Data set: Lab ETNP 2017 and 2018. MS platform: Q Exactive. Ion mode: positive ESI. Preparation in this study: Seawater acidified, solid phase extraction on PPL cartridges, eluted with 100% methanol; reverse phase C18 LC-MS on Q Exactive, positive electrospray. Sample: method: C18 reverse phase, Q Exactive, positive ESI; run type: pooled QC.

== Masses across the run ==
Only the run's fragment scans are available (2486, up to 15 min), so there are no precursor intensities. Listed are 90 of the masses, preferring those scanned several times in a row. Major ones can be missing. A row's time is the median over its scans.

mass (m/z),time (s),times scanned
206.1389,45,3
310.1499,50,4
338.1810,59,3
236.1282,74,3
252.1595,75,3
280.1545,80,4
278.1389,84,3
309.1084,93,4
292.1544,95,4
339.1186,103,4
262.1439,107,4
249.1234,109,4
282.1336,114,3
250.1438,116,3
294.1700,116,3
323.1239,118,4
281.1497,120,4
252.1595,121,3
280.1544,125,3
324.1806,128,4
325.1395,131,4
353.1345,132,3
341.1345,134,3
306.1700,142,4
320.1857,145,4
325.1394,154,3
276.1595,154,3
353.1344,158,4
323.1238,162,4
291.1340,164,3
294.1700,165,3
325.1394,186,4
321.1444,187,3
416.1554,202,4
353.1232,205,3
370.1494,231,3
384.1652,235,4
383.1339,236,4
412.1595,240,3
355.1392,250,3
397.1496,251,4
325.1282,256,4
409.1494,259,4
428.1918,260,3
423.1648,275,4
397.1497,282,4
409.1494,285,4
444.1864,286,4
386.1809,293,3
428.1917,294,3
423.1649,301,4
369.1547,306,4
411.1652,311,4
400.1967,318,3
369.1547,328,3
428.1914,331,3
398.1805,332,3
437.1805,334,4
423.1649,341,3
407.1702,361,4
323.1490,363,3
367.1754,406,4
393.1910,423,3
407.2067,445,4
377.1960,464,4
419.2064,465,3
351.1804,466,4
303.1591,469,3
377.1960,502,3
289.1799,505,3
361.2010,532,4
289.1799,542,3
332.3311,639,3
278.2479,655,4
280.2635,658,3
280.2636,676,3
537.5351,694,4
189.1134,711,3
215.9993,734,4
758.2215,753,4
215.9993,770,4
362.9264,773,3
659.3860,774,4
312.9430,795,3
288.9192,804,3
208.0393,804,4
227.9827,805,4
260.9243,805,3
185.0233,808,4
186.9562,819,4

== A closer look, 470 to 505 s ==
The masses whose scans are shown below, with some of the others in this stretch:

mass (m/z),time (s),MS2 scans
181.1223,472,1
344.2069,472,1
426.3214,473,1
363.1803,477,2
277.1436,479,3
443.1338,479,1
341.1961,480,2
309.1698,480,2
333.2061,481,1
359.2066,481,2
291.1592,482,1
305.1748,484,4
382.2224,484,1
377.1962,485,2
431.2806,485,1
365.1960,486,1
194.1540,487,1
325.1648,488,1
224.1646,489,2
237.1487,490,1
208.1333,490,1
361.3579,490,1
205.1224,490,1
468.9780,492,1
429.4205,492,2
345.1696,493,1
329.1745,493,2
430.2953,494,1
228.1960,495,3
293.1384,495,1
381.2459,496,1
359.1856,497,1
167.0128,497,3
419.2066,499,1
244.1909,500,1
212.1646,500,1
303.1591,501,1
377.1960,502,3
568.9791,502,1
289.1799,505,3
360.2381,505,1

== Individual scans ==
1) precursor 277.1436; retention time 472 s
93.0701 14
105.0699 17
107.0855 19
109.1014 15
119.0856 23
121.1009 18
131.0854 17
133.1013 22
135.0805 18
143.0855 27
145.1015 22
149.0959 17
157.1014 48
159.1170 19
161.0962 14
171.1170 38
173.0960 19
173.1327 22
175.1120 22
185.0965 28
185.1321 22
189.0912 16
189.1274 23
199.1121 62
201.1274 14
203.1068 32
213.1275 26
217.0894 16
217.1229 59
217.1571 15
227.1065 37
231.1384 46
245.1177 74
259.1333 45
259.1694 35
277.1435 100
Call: The ion is C16H21O4+. Confidence 1.00.
Peaks:
  93.0701: C7H9+
  105.0699: C8H9+
  107.0855: C8H11+
  109.1014: C8H13+
  119.0856: C9H11+
  121.1009: C9H13+
  131.0854: C10H11+
  133.1013: C10H13+
  135.0805: C9H11O+
  143.0855: C11H11+
  145.1015: C11H13+
  149.0959: C10H13O+
  157.1014: C12H13+
  159.1170: C12H15+
  161.0962: C11H13O+
  171.1170: C13H15+
  173.0960: C12H13O+
  173.1327: C13H17+
  175.1120: C12H15O+
  185.0965: C13H13O+ (C3H8O3 lost)
  185.1321: C14H17+ (C2H4O4 lost)
  189.0912: C12H13O2+ (C4H8O2 lost)
  189.1274: C13H17O+ (C3H4O3 lost)
  199.1121: C14H15O+ (C2H6O3 lost)
  201.1274: C14H17O+ (C2H4O3 lost)
  203.1068: C13H15O2+ (C3H6O2 lost)
  213.1275: C15H17O+ (CH2O2 + H2O lost)
  217.1229: C14H17O2+ (C2H4O2 lost)
  227.1065: C15H15O2+
  231.1384: C15H19O2+ (CH2O2 lost)
  245.1177: C15H17O3+ (CH4O lost)
  259.1333: C16H19O3+ (H2O lost)
  277.1435: C16H21O4+ precursor

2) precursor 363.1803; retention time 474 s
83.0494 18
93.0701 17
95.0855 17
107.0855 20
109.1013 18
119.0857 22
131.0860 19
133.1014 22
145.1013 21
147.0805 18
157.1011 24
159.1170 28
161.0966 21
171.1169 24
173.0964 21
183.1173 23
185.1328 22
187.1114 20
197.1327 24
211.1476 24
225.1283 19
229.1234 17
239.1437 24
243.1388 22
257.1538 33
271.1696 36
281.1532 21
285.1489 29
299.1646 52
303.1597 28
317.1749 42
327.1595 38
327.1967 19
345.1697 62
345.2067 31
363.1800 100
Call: The ion is C20H27O6+. Confidence 1.00.
Peaks:
  83.0494: C5H7O+
  93.0701: C7H9+
  95.0855: C7H11+
  107.0855: C8H11+
  109.1013: C8H13+
  119.0857: C9H11+
  131.0860: C10H11+
  133.1014: C10H13+
  145.1013: C11H13+
  147.0805: C10H11O+
  157.1011: C12H13+
  159.1170: C12H15+
  161.0966: C11H13O+
  171.1169: C13H15+
  173.0964: C12H13O+
  183.1173: C14H15+
  185.1328: C14H17+
  187.1114: C13H15O+
  197.1327: C15H17+
  211.1476: C16H19+
  225.1283: C16H17O+
  229.1234: C15H17O2+
  239.1437: C17H19O+
  243.1388: C16H19O2+
  257.1538: C17H21O2+
  271.1696: C18H23O2+ (C2H4O4 lost)
  281.1532: C19H21O2+
  285.1489: C18H21O3+ (C2H6O3 lost)
  299.1646: C19H23O3+ (CH2O2 + H2O lost)
  303.1597: C18H23O4+ (C2H4O2 lost)
  317.1749: C19H25O4+ (CH2O2 lost)
  327.1595: C20H23O4+ (2 H2O lost)
  345.1697: C20H25O5+ (H2O lost)
  363.1800: C20H27O6+ precursor

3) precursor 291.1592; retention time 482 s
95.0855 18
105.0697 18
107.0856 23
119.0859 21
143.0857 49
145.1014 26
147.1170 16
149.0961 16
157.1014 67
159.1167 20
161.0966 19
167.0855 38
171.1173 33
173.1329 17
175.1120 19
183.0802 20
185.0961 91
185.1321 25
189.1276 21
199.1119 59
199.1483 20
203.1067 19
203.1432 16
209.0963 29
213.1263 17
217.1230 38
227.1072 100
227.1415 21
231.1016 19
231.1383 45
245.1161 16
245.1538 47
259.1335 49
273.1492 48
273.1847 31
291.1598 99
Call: The ion is C17H23O4+. Confidence 1.00.
Peaks:
  95.0855: C7H11+
  105.0697: C8H9+
  107.0856: C8H11+
  119.0859: C9H11+
  143.0857: C11H11+
  145.1014: C11H13+
  147.1170: C11H15+
  149.0961: C10H13O+
  157.1014: C12H13+
  159.1167: C12H15+
  161.0966: C11H13O+
  171.1173: C13H15+
  173.1329: C13H17+
  175.1120: C12H15O+
  185.0961: C13H13O+
  185.1321: C14H17+
  189.1276: C13H17O+
  199.1119: C14H15O+ (C3H8O3 lost)
  199.1483: C15H19+ (C2H4O4 lost)
  203.1067: C13H15O2+ (C4H8O2 lost)
  203.1432: C14H19O+ (C3H4O3 lost)
  209.0963: C15H13O+
  217.1230: C14H17O2+ (C3H6O2 lost)
  227.1072: C15H15O2+
  231.1016: C14H15O3+ (C3H8O lost)
  231.1383: C15H19O2+ (C2H4O2 lost)
  245.1538: C16H21O2+ (CH2O2 lost)
  259.1335: C16H19O3+ (CH4O lost)
  273.1492: C17H21O3+ (H2O lost)
  291.1598: C17H23O4+ precursor

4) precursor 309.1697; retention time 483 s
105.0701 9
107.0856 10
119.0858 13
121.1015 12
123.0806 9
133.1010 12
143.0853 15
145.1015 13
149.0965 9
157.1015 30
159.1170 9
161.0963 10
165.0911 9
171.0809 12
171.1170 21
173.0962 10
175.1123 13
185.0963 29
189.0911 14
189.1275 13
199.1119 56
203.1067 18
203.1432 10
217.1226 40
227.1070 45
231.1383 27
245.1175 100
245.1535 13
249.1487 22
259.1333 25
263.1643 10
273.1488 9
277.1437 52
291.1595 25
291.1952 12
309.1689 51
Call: Ion C17H25O5+, likely [M+H]+ of C17H24O5; structure open. Confidence 0.77.
Peaks:
  105.0701: C8H9+
  107.0856: C8H11+
  119.0858: C9H11+
  121.1015: C9H13+
  123.0806: C8H11O+
  133.1010: C10H13+
  143.0853: C11H11+
  145.1015: C11H13+
  149.0965: C10H13O+
  157.1015: C12H13+
  159.1170: C12H15+
  161.0963: C11H13O+
  165.0911: C10H13O2+
  171.1170: C13H15+
  173.0962: C12H13O+
  175.1123: C12H15O+
  189.0911: C12H13O2+
  189.1275: C13H17O+
  199.1119: C14H15O+
  203.1067: C13H15O2+
  203.1432: C14H19O+
  217.1226: C14H17O2+ (C3H8O3 lost)
  227.1070: C15H15O2+
  231.1383: C15H19O2+ (C2H6O3 lost)
  245.1175: C15H17O3+
  245.1535: C16H21O2+ (CH2O2 + H2O lost)
  249.1487: C15H21O3+ (C2H4O2 lost)
  259.1333: C16H19O3+
  263.1643: C16H23O3+ (CH2O2 lost)
  273.1488: C17H21O3+ (2 H2O lost)
  277.1437: C16H21O4+ (CH4O lost)
  291.1595: C17H23O4+ (H2O lost)
  309.1689: C17H25O5+ precursor

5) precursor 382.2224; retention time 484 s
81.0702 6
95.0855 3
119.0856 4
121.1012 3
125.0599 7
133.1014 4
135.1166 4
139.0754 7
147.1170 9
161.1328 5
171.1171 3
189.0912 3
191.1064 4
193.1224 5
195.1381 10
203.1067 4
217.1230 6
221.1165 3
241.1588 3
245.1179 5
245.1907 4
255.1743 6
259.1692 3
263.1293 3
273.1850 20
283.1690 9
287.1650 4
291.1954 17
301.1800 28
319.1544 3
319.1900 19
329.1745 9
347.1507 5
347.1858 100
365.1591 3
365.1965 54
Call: Ion C20H32NO6+, likely [M+NH4]+ of C20H28O6; structure open. Confidence 1.00.
Peaks:
  81.0702: C6H9+
  125.0599: C7H9O2+
  139.0754: C8H11O2+
  147.1170: C11H15+
  161.1328: C12H17+
  193.1224: C12H17O2+
  195.1381: C12H19O2+
  217.1230: C14H17O2+
  245.1907: C17H25O+
  255.1743: C18H23O+
  273.1850: C18H25O2+
  283.1690: C19H23O2+
  291.1954: C18H27O3+ (C2H5NO3 lost)
  301.1800: C19H25O3+
  319.1900: C19H27O4+ (CH5NO2 lost)
  329.1745: C20H25O4+ (2 H2O + NH3 lost)
  347.1858: C20H27O5+ (H2O + NH3 lost)
  365.1965: C20H29O6+ (NH3 lost)

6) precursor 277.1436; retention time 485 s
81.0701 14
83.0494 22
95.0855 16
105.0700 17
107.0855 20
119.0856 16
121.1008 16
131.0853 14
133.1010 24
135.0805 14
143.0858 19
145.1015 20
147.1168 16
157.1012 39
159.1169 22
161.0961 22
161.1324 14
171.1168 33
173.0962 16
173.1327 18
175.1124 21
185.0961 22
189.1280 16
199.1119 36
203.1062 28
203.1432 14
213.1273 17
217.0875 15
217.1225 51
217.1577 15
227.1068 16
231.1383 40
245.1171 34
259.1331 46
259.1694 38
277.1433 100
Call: The ion is C16H21O4+. Confidence 1.00.
Peaks:
  81.0701: C6H9+
  83.0494: C5H7O+
  95.0855: C7H11+
  105.0700: C8H9+
  107.0855: C8H11+
  119.0856: C9H11+
  121.1008: C9H13+
  131.0853: C10H11+
  133.1010: C10H13+
  135.0805: C9H11O+
  143.0858: C11H11+
  145.1015: C11H13+
  147.1168: C11H15+
  157.1012: C12H13+
  159.1169: C12H15+
  161.0961: C11H13O+
  161.1324: C12H17+
  171.1168: C13H15+
  173.0962: C12H13O+
  173.1327: C13H17+
  175.1124: C12H15O+
  185.0961: C13H13O+ (C3H8O3 lost)
  189.1280: C13H17O+ (C3H4O3 lost)
  199.1119: C14H15O+ (C2H6O3 lost)
  203.1062: C13H15O2+ (C3H6O2 lost)
  203.1432: C14H19O+ (C2H2O3 lost)
  213.1273: C15H17O+ (CH2O2 + H2O lost)
  217.1225: C14H17O2+ (C2H4O2 lost)
  227.1068: C15H15O2+
  231.1383: C15H19O2+ (CH2O2 lost)
  245.1171: C15H17O3+ (CH4O lost)
  259.1331: C16H19O3+ (H2O lost)
  277.1433: C16H21O4+ precursor

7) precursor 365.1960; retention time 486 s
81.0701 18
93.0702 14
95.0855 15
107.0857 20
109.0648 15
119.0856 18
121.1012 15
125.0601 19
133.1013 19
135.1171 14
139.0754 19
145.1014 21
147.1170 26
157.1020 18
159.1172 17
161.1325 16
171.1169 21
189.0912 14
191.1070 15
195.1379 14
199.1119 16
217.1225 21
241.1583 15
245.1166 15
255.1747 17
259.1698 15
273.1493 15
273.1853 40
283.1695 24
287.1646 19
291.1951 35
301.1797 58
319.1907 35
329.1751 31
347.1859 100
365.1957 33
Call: Elutes with scan 5, and together they fit one molecule, C20H28O6, as [M+NH4]+ there and [M+H]+ here. So this ion is probably C20H29O6+.
Peaks:
  81.0701: C6H9+
  93.0702: C7H9+
  95.0855: C7H11+
  107.0857: C8H11+
  109.0648: C7H9O+
  119.0856: C9H11+
  121.1012: C9H13+
  125.0601: C7H9O2+
  133.1013: C10H13+
  135.1171: C10H15+
  139.0754: C8H11O2+
  145.1014: C11H13+
  147.1170: C11H15+
  157.1020: C12H13+
  159.1172: C12H15+
  161.1325: C12H17+
  171.1169: C13H15+
  189.0912: C12H13O2+
  191.1070: C12H15O2+
  195.1379: C12H19O2+
  199.1119: C14H15O+
  217.1225: C14H17O2+
  241.1583: C17H21O+
  245.1166: C15H17O3+
  255.1747: C18H23O+
  259.1698: C17H23O2+
  273.1493: C17H21O3+ (C3H8O3 lost)
  273.1853: C18H25O2+ (C2H4O4 lost)
  283.1695: C19H23O2+
  287.1646: C18H23O3+ (C2H6O3 lost)
  291.1951: C18H27O3+ (C2H2O3 lost)
  301.1797: C19H25O3+ (CH2O2 + H2O lost)
  319.1907: C19H27O4+ (CH2O2 lost)
  329.1751: C20H25O4+ (2 H2O lost)
  347.1859: C20H27O5+ (H2O lost)
  365.1957: C20H29O6+ precursor

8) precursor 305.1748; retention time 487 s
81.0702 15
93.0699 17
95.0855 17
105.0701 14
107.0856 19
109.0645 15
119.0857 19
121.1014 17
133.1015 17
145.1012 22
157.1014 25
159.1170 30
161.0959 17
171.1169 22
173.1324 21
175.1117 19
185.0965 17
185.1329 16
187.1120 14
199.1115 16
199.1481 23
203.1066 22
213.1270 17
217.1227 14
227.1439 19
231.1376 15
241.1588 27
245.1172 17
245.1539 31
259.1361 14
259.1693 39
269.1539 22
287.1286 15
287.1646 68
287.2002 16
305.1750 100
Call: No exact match. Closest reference: parthenolide, C=C1C(=O)OC2C1CCC(C)=CCCC1(C)OC21 ([M+H]+ 249.1485), shifted by +56.0262 (+C3H4O). Ion C18H25O4+, neutral C18H24O4. The link is tentative.
Peaks:
  81.0702: C6H9+
  93.0699: C7H9+
  95.0855: C7H11+
  105.0701: C8H9+
  107.0856: C8H11+
  109.0645: C7H9O+
  119.0857: C9H11+
  121.1014: C9H13+
  133.1015: C10H13+
  145.1012: C11H13+
  157.1014: C12H13+
  159.1170: C12H15+
  161.0959: C11H13O+
  171.1169: C13H15+
  175.1117: C12H15O+
  185.0965: C13H13O+
  185.1329: C14H17+
  187.1120: C13H15O+
  199.1115: C14H15O+
  203.1066: C13H15O2+
  213.1270: C15H17O+ (C3H8O3 lost)
  217.1227: C14H17O2+ (C4H8O2 lost)
  227.1439: C16H19O+ (C2H6O3 lost)
  231.1376: C15H19O2+ (C3H6O2 lost)
  241.1588: C17H21O+ (CH2O2 + H2O lost)
  245.1172: C15H17O3+ (C3H8O lost)
  245.1539: C16H21O2+ (C2H4O2 lost)
  259.1693: C17H23O2+ (CH2O2 lost)
  269.1539: C18H21O2+ (2 H2O lost)
  287.1646: C18H23O3+ (H2O lost)
  305.1750: C18H25O4+ precursor

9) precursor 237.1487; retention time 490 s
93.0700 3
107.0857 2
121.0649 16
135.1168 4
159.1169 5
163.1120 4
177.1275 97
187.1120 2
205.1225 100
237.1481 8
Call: The ion is C14H21O3+. Confidence 1.00.
Peaks:
  121.0649: C8H9O+
  135.1168: C10H15+
  159.1169: C12H15+ (C2H6O3 lost)
  163.1120: C11H15O+ (C3H6O2 lost)
  177.1275: C12H17O+ (C2H4O2 lost)
  205.1225: C13H17O2+ (CH4O lost)
  237.1481: C14H21O3+ precursor

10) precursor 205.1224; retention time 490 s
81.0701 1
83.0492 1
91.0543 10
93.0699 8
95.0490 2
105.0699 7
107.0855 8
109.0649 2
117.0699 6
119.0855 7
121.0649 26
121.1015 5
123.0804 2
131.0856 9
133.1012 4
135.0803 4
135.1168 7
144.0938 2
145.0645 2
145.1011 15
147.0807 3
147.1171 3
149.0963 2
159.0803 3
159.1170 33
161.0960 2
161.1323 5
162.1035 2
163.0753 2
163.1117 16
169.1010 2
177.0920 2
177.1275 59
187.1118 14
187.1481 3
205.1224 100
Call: The ion is C13H17O2+. Confidence 1.00.
Peaks:
  91.0543: C7H7+
  93.0699: C7H9+
  105.0699: C8H9+
  107.0855: C8H11+ (C5H6O2 lost)
  117.0699: C9H9+ (C4H8O2 lost)
  119.0855: C9H11+ (C4H6O2 lost)
  121.0649: C8H9O+ (C5H8O lost)
  121.1015: C9H13+ (C4H4O2 lost)
  131.0856: C10H11+ (C3H6O2 lost)
  133.1012: C10H13+ (C3H4O2 lost)
  135.0803: C9H11O+ (C4H6O lost)
  135.1168: C10H15+ (C3H2O2 lost)
  145.1011: C11H13+ (C2H4O2 lost)
  147.0807: C10H11O+ (C3H6O lost)
  147.1171: C11H15+ (C2H2O2 lost)
  159.0803: C11H11O+ (C2H6O lost)
  159.1170: C12H15+ (CH2O2 lost)
  161.1323: C12H17+ (CO2 lost)
  163.1117: C11H15O+ (C2H2O lost)
  169.1010: C13H13+ (2 H2O lost)
  177.1275: C12H17O+ (CO lost)
  187.1118: C13H15O+ (H2O lost)
  205.1224: C13H17O2+ precursor

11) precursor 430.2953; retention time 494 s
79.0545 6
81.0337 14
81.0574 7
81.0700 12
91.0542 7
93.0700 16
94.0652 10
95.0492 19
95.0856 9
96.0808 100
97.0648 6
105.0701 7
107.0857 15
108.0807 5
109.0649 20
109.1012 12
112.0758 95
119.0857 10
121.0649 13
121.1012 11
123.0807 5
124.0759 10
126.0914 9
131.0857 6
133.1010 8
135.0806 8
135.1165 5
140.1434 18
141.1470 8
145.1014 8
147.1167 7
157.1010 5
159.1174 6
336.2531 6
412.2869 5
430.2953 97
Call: The ion is C26H40NO4+. Confidence 1.00.
Peaks:
  79.0545: C6H7+
  81.0337: C5H5O+
  81.0700: C6H9+
  91.0542: C7H7+
  93.0700: C7H9+
  94.0652: C6H8N+
  95.0492: C6H7O+
  95.0856: C7H11+
  96.0808: C6H10N+
  97.0648: C6H9O+
  105.0701: C8H9+
  107.0857: C8H11+
  108.0807: C7H10N+
  109.0649: C7H9O+
  109.1012: C8H13+
  112.0758: C6H10NO+
  119.0857: C9H11+
  121.0649: C8H9O+
  121.1012: C9H13+
  123.0807: C8H11O+
  124.0759: C7H10NO+
  126.0914: C7H12NO+
  131.0857: C10H11+
  133.1010: C10H13+
  135.0806: C9H11O+
  135.1165: C10H15+
  140.1434: C9H18N+
  145.1014: C11H13+
  147.1167: C11H15+
  157.1010: C12H13+
  159.1174: C12H15+
  336.2531: C20H34NO3+ (C6H6O lost)
  430.2953: C26H40NO4+ precursor

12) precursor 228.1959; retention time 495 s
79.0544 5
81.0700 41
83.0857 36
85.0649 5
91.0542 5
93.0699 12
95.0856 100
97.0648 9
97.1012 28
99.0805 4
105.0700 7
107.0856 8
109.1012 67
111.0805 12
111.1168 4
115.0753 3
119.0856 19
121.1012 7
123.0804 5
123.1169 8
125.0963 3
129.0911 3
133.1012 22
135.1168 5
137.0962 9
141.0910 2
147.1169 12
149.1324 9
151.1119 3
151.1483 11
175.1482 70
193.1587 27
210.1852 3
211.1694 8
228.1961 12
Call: The ion is C13H26NO2+. Confidence 1.00. Likely class: Fatty Acyls.
Peaks:
  79.0544: C6H7+
  81.0700: C6H9+
  83.0857: C6H11+
  85.0649: C5H9O+
  91.0542: C7H7+
  93.0699: C7H9+
  95.0856: C7H11+
  97.0648: C6H9O+
  97.1012: C7H13+
  105.0700: C8H9+
  107.0856: C8H11+
  109.1012: C8H13+
  111.0805: C7H11O+
  111.1168: C8H15+
  119.0856: C9H11+
  121.1012: C9H13+
  123.0804: C8H11O+
  123.1169: C9H15+
  133.1012: C10H13+
  135.1168: C10H15+
  147.1169: C11H15+
  149.1324: C11H17+
  151.1483: C11H19+ (C2H7NO2 lost)
  175.1482: C13H19+ (2 H2O + NH3 lost)
  193.1587: C13H21O+ (H2O + NH3 lost)
  211.1694: C13H23O2+ (NH3 lost)
  228.1961: C13H26NO2+ precursor

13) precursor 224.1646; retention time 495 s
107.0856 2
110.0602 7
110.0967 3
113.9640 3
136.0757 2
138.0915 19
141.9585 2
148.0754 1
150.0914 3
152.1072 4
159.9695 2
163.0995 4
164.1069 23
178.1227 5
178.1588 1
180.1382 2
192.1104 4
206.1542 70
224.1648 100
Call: The ion is C13H22NO2+. Confidence 1.00.
Peaks:
  110.0602: C6H8NO+
  110.0967: C7H12N+
  138.0915: C8H12NO+ (C5H10O lost)
  150.0914: C9H12NO+ (C4H10O lost)
  152.1072: C9H14NO+ (C4H8O lost)
  164.1069: C10H14NO+ (C3H8O lost)
  178.1227: C11H16NO+ (C2H6O lost)
  206.1542: C13H20NO+ (H2O lost)
  224.1648: C13H22NO2+ precursor

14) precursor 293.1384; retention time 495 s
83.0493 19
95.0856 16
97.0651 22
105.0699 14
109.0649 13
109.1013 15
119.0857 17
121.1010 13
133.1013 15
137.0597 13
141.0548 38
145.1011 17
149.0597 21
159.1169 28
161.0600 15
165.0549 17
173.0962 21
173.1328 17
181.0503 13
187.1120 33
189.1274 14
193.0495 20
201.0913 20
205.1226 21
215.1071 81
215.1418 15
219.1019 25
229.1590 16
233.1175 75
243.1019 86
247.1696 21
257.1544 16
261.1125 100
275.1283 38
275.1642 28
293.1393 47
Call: The ion is C16H21O5+. Confidence 1.00.
Peaks:
  83.0493: C5H7O+
  95.0856: C7H11+
  97.0651: C6H9O+
  105.0699: C8H9+
  109.0649: C7H9O+
  109.1013: C8H13+
  119.0857: C9H11+
  121.1010: C9H13+
  133.1013: C10H13+
  137.0597: C8H9O2+
  141.0548: C7H9O3+
  145.1011: C11H13+
  149.0597: C9H9O2+
  159.1169: C12H15+
  161.0600: C10H9O2+
  165.0549: C9H9O3+
  173.0962: C12H13O+
  173.1328: C13H17+
  181.0503: C9H9O4+
  187.1120: C13H15O+
  189.1274: C13H17O+
  193.0495: C10H9O4+
  201.0913: C13H13O2+ (C3H8O3 lost)
  205.1226: C13H17O2+ (C3H4O3 lost)
  215.1071: C14H15O2+ (C2H6O3 lost)
  219.1019: C13H15O3+ (C3H6O2 lost)
  233.1175: C14H17O3+ (C2H4O2 lost)
  243.1019: C15H15O3+
  261.1125: C15H17O4+ (CH4O lost)
  275.1283: C16H19O4+ (H2O lost)
  293.1393: C16H21O5+ precursor

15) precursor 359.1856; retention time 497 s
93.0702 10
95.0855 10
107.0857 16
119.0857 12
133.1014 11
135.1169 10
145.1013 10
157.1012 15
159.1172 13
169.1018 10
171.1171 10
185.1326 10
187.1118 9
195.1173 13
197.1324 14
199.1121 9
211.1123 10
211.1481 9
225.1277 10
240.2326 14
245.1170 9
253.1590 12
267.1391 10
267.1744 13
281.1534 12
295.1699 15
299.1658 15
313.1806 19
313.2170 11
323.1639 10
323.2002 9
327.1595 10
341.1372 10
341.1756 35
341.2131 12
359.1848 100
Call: The ion is C21H27O5+. Confidence 0.99.
Peaks:
  93.0702: C7H9+
  95.0855: C7H11+
  107.0857: C8H11+
  119.0857: C9H11+
  133.1014: C10H13+
  135.1169: C10H15+
  145.1013: C11H13+
  157.1012: C12H13+
  159.1172: C12H15+
  169.1018: C13H13+
  171.1171: C13H15+
  185.1326: C14H17+
  187.1118: C13H15O+
  195.1173: C15H15+
  197.1324: C15H17+
  199.1121: C14H15O+
  211.1123: C15H15O+
  211.1481: C16H19+
  225.1277: C16H17O+
  245.1170: C15H17O3+
  253.1590: C18H21O+
  267.1391: C18H19O2+ (C3H8O3 lost)
  267.1744: C19H23O+ (C2H4O4 lost)
  281.1534: C19H21O2+ (C2H6O3 lost)
  295.1699: C20H23O2+ (CH2O2 + H2O lost)
  313.1806: C20H25O3+ (CH2O2 lost)
  323.1639: C21H23O3+ (2 H2O lost)
  327.1595: C20H23O4+ (CH4O lost)
  341.1756: C21H25O4+ (H2O lost)
  359.1848: C21H27O5+ precursor

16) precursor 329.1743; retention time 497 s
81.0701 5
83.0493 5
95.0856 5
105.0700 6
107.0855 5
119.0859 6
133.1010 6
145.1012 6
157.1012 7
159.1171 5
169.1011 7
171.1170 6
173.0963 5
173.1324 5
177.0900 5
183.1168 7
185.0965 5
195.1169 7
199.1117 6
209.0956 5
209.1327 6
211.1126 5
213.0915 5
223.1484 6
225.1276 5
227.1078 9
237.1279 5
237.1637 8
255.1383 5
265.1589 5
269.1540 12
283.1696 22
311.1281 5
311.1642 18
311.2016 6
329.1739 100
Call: The ion is C20H25O4+. Confidence 1.00.
Peaks:
  81.0701: C6H9+
  83.0493: C5H7O+
  95.0856: C7H11+
  105.0700: C8H9+
  107.0855: C8H11+
  119.0859: C9H11+
  133.1010: C10H13+
  145.1012: C11H13+
  157.1012: C12H13+
  159.1171: C12H15+
  169.1011: C13H13+
  171.1170: C13H15+
  173.0963: C12H13O+
  173.1324: C13H17+
  183.1168: C14H15+
  185.0965: C13H13O+
  195.1169: C15H15+
  199.1117: C14H15O+
  209.0956: C15H13O+
  209.1327: C16H17+
  211.1126: C15H15O+
  213.0915: C14H13O2+
  223.1484: C17H19+
  225.1276: C16H17O+
  227.1078: C15H15O2+
  237.1279: C17H17O+ (C3H8O3 lost)
  237.1637: C18H21+ (C2H4O4 lost)
  255.1383: C17H19O2+ (C3H6O2 lost)
  265.1589: C19H21O+ (CH2O2 + H2O lost)
  269.1540: C18H21O2+ (C2H4O2 lost)
  283.1696: C19H23O2+ (CH2O2 lost)
  311.1642: C20H23O3+ (H2O lost)
  329.1739: C20H25O4+ precursor

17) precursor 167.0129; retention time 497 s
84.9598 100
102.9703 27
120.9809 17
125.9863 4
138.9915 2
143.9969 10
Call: Reads as inorganic or metal-containing ion. Confidence 0.80.

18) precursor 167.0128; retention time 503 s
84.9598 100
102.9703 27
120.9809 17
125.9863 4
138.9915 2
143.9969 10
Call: Reads as inorganic or metal-containing ion. Confidence 0.80.

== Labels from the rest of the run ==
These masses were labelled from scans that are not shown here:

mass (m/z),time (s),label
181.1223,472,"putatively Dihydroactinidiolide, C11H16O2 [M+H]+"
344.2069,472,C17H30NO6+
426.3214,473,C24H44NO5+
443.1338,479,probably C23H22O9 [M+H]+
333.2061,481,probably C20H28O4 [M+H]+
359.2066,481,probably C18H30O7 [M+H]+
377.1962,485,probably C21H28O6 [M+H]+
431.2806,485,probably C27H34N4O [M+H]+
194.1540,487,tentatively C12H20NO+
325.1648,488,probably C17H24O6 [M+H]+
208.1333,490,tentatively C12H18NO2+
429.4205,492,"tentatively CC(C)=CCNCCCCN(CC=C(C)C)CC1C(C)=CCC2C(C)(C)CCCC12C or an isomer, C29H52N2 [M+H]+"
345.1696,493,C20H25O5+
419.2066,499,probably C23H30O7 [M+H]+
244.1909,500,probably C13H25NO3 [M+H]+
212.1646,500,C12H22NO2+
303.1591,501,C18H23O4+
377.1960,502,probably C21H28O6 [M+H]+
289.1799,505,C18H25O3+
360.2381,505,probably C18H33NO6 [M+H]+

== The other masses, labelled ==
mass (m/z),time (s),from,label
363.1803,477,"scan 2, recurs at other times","C20H27O6+ (perhaps background, or a peak's tail)"
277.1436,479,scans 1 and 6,C16H21O4+
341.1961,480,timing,probably [M+H-H2O]+ of the molecule that gives 359.2066 (C18H30O7)
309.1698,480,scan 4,probably C17H24O5 [M+H]+
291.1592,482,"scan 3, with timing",probably [M+H-H2O]+ of the molecule that gives 309.1698 (C17H24O5)
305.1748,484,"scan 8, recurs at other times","probably C18H24O4 [M+H]+ (perhaps background, or a peak's tail)"
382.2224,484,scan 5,probably C20H28O6 [M+NH4]+
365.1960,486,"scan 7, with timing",probably [M+H]+ of the molecule that gives 382.2224 (C20H28O6)
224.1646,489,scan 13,C13H22NO2+
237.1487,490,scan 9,C14H21O3+
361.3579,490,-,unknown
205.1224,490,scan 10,C13H17O2+
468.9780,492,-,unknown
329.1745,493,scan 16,C20H25O4+
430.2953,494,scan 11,C26H40NO4+
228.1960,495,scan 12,C13H26NO2+
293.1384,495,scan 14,C16H21O5+
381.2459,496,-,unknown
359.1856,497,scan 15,C21H27O5+
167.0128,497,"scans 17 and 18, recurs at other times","probably an inorganic or metal-containing ion (perhaps background, or a peak's tail)"
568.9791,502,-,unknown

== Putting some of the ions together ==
- At 480 s, 2 masses probably come from one molecule, C17H24O5: 309.1698 [M+H]+ and 291.1592 [M+H-H2O]+.
- At 481 s, 2 masses probably come from one molecule, C18H30O7: 359.2066 [M+H]+ and 341.1961 [M+H-H2O]+.
- At 484 s, 2 masses probably come from one molecule, C20H28O6: 382.2224 [M+NH4]+ and 365.1960 [M+H]+.